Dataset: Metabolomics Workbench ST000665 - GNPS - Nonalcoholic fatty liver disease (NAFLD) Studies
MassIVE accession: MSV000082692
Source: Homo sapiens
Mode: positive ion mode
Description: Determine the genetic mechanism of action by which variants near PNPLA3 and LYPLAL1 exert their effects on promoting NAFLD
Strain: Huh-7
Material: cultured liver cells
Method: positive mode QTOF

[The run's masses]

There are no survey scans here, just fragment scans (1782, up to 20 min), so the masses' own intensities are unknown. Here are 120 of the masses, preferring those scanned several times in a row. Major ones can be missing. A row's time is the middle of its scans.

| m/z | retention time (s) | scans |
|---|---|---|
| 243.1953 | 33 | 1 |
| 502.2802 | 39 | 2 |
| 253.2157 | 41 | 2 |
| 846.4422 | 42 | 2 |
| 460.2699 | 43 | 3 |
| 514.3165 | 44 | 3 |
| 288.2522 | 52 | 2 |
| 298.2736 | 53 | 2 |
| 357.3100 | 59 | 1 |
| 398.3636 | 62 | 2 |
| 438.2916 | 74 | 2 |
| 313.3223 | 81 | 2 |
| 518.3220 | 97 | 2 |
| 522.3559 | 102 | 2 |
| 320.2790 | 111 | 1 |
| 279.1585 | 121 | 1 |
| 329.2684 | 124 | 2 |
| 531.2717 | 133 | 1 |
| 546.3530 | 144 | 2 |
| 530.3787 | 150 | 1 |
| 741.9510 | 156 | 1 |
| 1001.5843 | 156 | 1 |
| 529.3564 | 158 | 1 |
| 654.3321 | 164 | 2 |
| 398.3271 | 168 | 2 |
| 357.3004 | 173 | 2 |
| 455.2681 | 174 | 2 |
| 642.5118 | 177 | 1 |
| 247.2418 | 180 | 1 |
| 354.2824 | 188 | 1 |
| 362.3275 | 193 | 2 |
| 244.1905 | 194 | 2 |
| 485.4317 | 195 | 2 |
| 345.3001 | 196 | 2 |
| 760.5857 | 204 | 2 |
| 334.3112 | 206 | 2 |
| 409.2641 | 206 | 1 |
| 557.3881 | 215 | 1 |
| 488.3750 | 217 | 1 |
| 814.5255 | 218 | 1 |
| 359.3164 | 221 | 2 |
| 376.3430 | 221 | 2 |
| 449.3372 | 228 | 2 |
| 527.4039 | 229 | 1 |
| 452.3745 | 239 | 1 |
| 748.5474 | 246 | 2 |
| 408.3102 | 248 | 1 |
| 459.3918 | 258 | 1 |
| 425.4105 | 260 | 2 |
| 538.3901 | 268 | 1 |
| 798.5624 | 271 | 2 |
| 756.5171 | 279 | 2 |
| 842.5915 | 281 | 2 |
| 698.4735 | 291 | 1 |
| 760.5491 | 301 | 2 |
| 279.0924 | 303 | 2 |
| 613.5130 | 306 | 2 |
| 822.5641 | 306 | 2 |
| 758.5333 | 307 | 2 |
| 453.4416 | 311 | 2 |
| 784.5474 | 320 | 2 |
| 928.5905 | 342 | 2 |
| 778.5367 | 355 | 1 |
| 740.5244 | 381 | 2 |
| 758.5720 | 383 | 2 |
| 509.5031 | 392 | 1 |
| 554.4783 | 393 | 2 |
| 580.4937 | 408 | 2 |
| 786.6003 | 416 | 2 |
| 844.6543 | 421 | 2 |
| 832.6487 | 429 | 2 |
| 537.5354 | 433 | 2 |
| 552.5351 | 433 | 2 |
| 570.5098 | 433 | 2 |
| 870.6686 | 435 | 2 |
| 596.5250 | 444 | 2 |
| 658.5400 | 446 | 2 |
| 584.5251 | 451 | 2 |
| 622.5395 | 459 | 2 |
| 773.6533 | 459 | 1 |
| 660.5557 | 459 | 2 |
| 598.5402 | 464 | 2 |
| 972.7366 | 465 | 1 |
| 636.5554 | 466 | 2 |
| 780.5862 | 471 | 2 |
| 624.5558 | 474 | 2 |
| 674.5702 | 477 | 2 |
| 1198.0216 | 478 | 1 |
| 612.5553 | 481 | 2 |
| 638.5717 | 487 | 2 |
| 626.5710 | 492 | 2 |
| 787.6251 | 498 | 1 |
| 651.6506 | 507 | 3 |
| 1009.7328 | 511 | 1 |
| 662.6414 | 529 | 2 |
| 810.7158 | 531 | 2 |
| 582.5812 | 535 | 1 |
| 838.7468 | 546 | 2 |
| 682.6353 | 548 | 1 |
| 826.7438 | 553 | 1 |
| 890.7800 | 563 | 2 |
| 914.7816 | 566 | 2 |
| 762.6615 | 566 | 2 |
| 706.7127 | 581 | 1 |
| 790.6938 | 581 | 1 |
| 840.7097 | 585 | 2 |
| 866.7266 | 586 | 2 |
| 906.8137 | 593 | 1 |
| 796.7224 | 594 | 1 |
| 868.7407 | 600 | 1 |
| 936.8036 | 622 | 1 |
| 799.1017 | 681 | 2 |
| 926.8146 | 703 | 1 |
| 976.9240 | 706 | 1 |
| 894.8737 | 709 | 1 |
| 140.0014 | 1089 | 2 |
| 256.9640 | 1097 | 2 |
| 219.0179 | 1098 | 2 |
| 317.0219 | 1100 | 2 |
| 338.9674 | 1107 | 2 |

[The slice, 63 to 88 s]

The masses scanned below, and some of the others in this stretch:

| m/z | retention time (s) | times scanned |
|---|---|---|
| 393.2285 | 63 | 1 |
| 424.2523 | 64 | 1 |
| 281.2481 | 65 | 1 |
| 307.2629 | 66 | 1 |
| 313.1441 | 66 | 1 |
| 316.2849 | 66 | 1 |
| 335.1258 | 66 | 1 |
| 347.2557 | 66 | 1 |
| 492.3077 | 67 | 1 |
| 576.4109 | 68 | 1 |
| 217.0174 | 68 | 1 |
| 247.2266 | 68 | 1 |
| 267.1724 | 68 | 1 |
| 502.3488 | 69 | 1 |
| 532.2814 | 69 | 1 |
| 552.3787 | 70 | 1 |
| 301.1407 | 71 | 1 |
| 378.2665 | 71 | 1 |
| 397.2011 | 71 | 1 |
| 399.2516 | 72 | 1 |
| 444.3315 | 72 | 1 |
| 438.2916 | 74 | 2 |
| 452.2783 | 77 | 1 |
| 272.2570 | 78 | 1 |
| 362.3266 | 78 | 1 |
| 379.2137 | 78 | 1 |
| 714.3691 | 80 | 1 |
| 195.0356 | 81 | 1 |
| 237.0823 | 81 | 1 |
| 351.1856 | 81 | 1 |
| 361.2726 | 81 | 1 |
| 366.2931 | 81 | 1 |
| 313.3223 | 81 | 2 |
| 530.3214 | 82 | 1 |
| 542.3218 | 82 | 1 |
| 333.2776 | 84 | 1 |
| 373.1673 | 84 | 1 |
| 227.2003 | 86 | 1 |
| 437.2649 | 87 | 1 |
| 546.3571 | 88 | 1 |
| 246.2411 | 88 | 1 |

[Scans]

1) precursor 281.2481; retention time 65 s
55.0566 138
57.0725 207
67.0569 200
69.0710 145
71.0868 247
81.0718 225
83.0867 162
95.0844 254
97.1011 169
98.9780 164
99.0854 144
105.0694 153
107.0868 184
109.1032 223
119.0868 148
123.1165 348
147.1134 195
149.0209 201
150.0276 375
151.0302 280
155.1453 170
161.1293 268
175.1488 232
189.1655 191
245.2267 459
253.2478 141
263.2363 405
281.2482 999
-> Composition C18H33O2+; not identified further.

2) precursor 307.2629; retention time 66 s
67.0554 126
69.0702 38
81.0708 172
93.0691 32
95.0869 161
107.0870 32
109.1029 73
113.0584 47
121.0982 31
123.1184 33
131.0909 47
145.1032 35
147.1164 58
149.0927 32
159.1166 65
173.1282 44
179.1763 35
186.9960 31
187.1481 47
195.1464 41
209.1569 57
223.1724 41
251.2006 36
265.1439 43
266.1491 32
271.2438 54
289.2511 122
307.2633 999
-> Composition C20H35O2+; not identified further.

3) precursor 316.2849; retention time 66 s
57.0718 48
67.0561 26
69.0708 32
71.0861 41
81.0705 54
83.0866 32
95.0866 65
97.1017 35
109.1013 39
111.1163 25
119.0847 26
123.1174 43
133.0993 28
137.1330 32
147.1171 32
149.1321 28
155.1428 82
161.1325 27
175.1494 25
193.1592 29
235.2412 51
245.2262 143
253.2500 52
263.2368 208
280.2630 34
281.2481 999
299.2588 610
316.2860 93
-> Ion C18H38NO3+, likely [M+NH4]+ of C18H34O3; structure open. Confidence 0.98.
Peak assignments:
- m/z 71.0861 C5H11+
- m/z 81.0705 C6H9+
- m/z 95.0866 C7H11+
- m/z 123.1174 C9H15+
- m/z 155.1428 C10H19O+
- m/z 235.2412 C17H31+
- m/z 245.2262 C18H29+
- m/z 263.2368 C18H31O+
- m/z 281.2481 C18H33O2+
- m/z 299.2588 C18H35O3+
- m/z 316.2860 C18H38NO3+ (precursor)
Structure candidates for C18H34O3 [M+NH4]+, most likely first:
- 10-Oxooctadecanoic acid, CCCCCCCCC(=O)CCCCCCCCC(=O)O: 0.19
- FA 18:1+1O, CCCCCCCCC1OC1CCCCCCCC(=O)O: 0.13
- 9-Oxooctadecanoic acid, CCCCCCCCCC(=O)CCCCCCCC(=O)O: 0.10
- 8-oxo-octadecanoic acid, CCCCCCCCCCC(=O)CCCCCCC(=O)O: 0.03
- 12-Oxooctadecanoic acid, CCCCCCC(=O)CCCCCCCCCCC(=O)O: 0.03
- something else: 0.52

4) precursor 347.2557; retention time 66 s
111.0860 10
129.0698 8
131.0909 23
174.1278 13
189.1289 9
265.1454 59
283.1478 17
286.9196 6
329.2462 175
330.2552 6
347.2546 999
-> [M+Na]+ of C20H36O3, probably CC(CCC1C(C)(O)CCC2C(C)(C)CCCC21C)CC(=O)O. Confidence 0.72.
Peak assignments:
- m/z 129.0698 C10H9+
- m/z 189.1289 C13H17O+
- m/z 329.2462 C20H34NaO2+
- m/z 347.2546 C20H36NaO3+ (precursor)
Structure candidates for C20H36O3 [M+Na]+, most likely first:
- CC(CCC1C(C)(O)CCC2C(C)(C)CCCC21C)CC(=O)O: 0.72
- something else: 0.28

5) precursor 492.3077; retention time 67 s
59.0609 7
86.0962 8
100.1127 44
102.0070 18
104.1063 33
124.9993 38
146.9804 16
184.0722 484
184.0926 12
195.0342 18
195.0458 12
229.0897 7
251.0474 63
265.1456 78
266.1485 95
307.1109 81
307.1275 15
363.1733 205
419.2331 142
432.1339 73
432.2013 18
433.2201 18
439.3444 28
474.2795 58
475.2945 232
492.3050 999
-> Fragments with one fitting formula: 104.1063 C5H14NO+, 100.1127 C6H14N+.

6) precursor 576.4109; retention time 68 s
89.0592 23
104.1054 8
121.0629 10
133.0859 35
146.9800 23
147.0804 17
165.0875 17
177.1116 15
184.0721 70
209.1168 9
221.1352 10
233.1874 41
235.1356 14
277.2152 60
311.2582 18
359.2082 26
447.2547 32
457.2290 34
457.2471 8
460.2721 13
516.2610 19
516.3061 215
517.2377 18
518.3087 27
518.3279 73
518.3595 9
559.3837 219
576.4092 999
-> Precursor loses NH3 to 559.3837. Fragments with one fitting formula: 89.0592 C4H9O2+.

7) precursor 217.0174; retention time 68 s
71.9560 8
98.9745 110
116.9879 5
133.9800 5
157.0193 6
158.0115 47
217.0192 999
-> Probably not a sample metabolite as such: iron adduct ion, FeC10H11NO+. Confidence 0.55.

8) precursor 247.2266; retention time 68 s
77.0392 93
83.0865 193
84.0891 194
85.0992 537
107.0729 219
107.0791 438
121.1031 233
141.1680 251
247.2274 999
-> Best ion formula, uncertain: C14H31O3+. A better scan would help confirm this.

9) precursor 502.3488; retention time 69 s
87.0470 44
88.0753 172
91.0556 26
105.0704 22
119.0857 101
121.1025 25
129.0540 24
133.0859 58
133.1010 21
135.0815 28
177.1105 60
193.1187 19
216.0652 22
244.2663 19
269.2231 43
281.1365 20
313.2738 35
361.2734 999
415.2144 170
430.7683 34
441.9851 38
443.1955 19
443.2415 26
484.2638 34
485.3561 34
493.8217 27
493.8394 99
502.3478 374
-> Fragments with one fitting formula: 119.0857 C9H11+, 88.0753 C4H10NO+.

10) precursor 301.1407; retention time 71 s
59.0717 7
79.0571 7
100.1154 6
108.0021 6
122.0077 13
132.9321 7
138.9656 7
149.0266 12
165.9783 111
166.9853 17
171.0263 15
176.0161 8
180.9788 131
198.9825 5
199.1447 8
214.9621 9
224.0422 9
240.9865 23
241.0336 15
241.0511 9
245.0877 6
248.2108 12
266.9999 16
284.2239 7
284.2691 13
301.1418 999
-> Best ion formula, uncertain: C16H22NaO4+.

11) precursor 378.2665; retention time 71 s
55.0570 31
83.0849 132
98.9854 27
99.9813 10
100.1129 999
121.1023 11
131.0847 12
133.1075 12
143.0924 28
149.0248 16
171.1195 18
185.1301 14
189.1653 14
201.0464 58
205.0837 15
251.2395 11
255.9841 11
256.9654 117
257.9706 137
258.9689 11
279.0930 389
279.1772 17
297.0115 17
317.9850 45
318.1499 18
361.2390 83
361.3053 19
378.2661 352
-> Ion C22H36NO4+, likely [M+H]+ of C22H35NO4; structure open. Confidence 0.92.
Peak assignments:
- m/z 83.0849 C6H11+
- m/z 100.1129 C6H14N+
- m/z 361.2390 C22H33O4+
- m/z 378.2661 C22H36NO4+ (precursor)

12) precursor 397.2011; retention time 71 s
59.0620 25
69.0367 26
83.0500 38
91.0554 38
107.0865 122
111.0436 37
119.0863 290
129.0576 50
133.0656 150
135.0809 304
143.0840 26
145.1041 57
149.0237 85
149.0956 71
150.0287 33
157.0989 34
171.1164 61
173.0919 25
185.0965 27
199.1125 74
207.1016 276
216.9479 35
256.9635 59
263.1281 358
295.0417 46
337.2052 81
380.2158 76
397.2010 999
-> Best ion formula, uncertain: C24H29O5+. Confidence 0.58.
Peak assignments:
- m/z 83.0500 C5H7O+
- m/z 91.0554 C7H7+
- m/z 107.0865 C8H11+
- m/z 111.0436 C6H7O2+
- m/z 119.0863 C9H11+
- m/z 133.0656 C9H9O+
- m/z 135.0809 C9H11O+
- m/z 149.0237 C8H5O3+
- m/z 149.0956 C10H13O+
- m/z 171.1164 C13H15+
- m/z 185.0965 C13H13O+
- m/z 199.1125 C14H15O+
- m/z 207.1016 C12H15O3+
- m/z 263.1281 C15H19O4+
- m/z 397.2010 C24H29O5+ (precursor)
Structure candidates for C24H30O6 [M+H-H2O]+, most likely first:
- Dimethyldibenzylidene sorbitol, Cc1ccc(C2OC3COC(c4ccc(C)c(C)c4)OC3C(C(O)CO)O2)cc1C: 0.10
- Cc1cc(C)cc(C2OC3COC(c4cc(C)cc(C)c4)OC3C(C(O)CO)O2)c1: 0.03
- something else: 0.87

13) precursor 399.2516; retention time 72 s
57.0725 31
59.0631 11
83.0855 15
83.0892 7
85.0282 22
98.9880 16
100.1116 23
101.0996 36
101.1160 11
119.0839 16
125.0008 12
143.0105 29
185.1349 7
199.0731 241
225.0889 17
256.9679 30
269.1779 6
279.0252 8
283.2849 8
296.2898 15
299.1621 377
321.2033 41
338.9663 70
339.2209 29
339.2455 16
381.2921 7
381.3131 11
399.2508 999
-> C18H39O7P, seen as [M+H]+; assigned to Tri(butoxyethyl)phosphate, CCCCOCCOP(=O)(OCCOCCCC)OCCOCCCC. Confidence 0.93. Likely class: Organic phosphoric acids and derivatives.
Peak assignments:
- m/z 85.0282 C4H5O2+
- m/z 143.0105 C2H8O5P+
- m/z 199.0731 C6H16O5P+
- m/z 225.0889 C8H18O5P+
- m/z 299.1621 C12H28O6P+ (*OP(=O)(OCCOCCCC)OCCOCCCC)
- m/z 399.2508 C18H40O7P+ (precursor)
Structure candidates for C18H39O7P [M+H]+, most likely first:
- Tri(butoxyethyl)phosphate, CCCCOCCOP(=O)(OCCOCCCC)OCCOCCCC: 0.93
- something else: 0.07

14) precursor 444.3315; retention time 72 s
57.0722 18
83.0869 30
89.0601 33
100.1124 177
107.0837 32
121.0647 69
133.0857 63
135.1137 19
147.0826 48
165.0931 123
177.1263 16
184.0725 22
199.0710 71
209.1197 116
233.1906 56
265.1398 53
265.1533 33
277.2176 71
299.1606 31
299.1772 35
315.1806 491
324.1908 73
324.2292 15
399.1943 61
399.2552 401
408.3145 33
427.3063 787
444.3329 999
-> Composition C24H46NO6+; not identified further. Confidence 1.00. Likely class: Benzene and substituted derivatives.
Peak assignments:
- m/z 121.0647 C8H9O+
- m/z 209.1197 C15H15N+•
- m/z 233.1906 C16H25O+
- m/z 315.1806 C16H27O6+
- m/z 408.3145 C24H42NO4+
- m/z 427.3063 C24H43O6+
- m/z 444.3329 C24H46NO6+ (precursor)

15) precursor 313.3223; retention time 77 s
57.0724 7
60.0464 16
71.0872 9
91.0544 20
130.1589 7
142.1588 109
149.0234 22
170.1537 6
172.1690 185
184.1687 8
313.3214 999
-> Ion C19H41N2O+, likely [M+H]+ of C19H40N2O; structure open. Confidence 0.98. Likely class: Carboxylic acids and derivatives.
Peak assignments:
- m/z 91.0544 C7H7+
- m/z 142.1588 C9H20N+
- m/z 172.1690 C10H22NO+
- m/z 313.3214 C19H41N2O+ (precursor)
Structure candidates for C19H40N2O [M+H]+, most likely first:
- CCCCCCCCNCCC(=O)NCCCCCCCC (in silico): 0.10
- something else: 0.90

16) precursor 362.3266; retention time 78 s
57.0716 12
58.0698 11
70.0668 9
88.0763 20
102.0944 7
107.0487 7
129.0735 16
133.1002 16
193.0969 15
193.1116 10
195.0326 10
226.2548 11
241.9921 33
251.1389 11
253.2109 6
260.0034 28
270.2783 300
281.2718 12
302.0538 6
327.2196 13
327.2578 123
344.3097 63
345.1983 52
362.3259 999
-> Best ion formula, uncertain: C20H44NO4+. A better scan would help confirm this. Confidence 0.81.
Peak assignments:
- m/z 88.0763 C4H10NO+
- m/z 270.2783 C17H36NO+
- m/z 362.3259 C20H44NO4+ (precursor)

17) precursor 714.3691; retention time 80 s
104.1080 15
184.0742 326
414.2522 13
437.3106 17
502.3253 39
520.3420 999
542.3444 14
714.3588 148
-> Ranked ion formulas (unconfirmed): C35H56NO14+ 0.17.

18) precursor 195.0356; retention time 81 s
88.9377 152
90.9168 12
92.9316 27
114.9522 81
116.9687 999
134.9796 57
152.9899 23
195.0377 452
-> Likely inorganic or metal-containing ion. Confidence 0.80.

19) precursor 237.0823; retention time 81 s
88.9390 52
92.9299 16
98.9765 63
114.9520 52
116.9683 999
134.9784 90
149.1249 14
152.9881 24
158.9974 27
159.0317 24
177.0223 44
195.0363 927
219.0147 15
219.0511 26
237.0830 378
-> Likely inorganic or metal-containing ion. Confidence 0.93.

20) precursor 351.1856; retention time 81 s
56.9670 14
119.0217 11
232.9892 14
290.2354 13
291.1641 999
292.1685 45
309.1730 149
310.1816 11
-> Likely metal adduct ion. Confidence 0.52.

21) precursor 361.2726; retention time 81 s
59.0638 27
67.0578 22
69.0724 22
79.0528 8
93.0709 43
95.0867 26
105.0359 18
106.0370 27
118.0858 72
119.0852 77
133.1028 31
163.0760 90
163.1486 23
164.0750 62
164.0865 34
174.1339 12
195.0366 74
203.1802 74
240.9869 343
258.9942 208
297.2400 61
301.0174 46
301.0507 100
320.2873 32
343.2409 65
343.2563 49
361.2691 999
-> Fragments with one fitting formula: 163.1486 C12H19+, 119.0852 C9H11+, 118.0858 C5H12NO2+, 95.0867 C7H11+, 93.0709 C7H9+.

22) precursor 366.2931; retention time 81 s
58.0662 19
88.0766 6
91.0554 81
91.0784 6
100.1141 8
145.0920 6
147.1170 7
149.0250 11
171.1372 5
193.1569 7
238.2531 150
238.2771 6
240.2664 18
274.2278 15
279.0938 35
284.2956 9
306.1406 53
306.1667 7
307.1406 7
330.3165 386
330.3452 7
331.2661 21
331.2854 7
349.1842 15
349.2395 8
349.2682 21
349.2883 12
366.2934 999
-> Precursor loses HCl to 330.3165. Fragments with one fitting formula: 91.0554 C7H7+. Often a marker: 91.0554 (benzyl or tropylium); isomers are possible.

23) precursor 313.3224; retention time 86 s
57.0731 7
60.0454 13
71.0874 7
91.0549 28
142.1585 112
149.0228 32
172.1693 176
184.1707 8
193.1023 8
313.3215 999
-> Ion C19H41N2O+, likely [M+H]+ of C19H40N2O; structure open. Confidence 0.87.
Peak assignments:
- m/z 60.0454 C2H6NO+
- m/z 91.0549 C7H7+
- m/z 142.1585 C9H20N+
- m/z 172.1693 C10H22NO+
- m/z 184.1707 C11H22NO+
- m/z 313.3215 C19H41N2O+ (precursor)

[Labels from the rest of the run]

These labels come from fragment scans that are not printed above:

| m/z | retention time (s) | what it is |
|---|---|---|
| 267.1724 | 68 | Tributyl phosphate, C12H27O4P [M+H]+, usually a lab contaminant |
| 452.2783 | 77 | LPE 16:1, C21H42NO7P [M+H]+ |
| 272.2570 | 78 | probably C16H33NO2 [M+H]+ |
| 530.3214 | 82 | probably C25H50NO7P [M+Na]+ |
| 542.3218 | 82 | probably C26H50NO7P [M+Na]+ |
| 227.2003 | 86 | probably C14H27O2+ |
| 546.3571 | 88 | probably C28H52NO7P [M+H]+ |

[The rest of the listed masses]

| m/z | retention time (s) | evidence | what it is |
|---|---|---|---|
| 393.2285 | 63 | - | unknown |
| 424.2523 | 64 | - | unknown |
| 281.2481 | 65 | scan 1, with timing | probably [M+H-H2O]+ of the molecule that gives 316.2849 (C18H34O3) |
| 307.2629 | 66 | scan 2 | probably C20H35O2+ |
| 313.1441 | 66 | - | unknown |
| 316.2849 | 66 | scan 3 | probably C18H34O3 [M+NH4]+ |
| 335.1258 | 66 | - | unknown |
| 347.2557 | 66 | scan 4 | likely CC(CCC1C(C)(O)CCC2C(C)(C)CCCC21C)CC(=O)O, C20H36O3 [M+Na]+ |
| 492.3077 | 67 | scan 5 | unknown |
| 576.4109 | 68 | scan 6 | unknown |
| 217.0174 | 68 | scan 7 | probably an iron adduct ion |
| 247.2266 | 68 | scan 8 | tentatively C14H31O3+ |
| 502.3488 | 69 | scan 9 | unknown |
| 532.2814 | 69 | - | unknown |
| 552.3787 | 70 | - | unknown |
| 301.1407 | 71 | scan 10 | tentatively C16H22NaO4+ |
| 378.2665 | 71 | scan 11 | probably C22H35NO4 [M+H]+ |
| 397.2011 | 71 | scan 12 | tentatively C24H29O5+ |
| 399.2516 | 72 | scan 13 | Tri(butoxyethyl)phosphate, C18H39O7P [M+H]+, usually a lab contaminant |
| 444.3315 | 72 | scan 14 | C24H46NO6+ |
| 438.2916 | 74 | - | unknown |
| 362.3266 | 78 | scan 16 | tentatively C20H44NO4+ |
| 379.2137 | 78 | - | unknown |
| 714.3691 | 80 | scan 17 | unknown |
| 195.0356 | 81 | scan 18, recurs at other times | probably an inorganic or metal-containing ion (perhaps background, or a peak's tail) |
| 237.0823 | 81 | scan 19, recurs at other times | probably an inorganic or metal-containing ion (perhaps background, or a peak's tail) |
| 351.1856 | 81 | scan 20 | probably a metal adduct ion |
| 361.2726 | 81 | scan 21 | unknown |
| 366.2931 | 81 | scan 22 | unknown |
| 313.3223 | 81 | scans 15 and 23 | probably C19H40N2O [M+H]+ |
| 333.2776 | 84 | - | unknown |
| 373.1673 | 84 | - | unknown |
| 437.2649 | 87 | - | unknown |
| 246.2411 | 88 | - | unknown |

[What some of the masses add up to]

- At 66 s, 2 masses probably come from one molecule, C18H34O3: 316.2849 [M+NH4]+ and 281.2481 [M+H-H2O]+.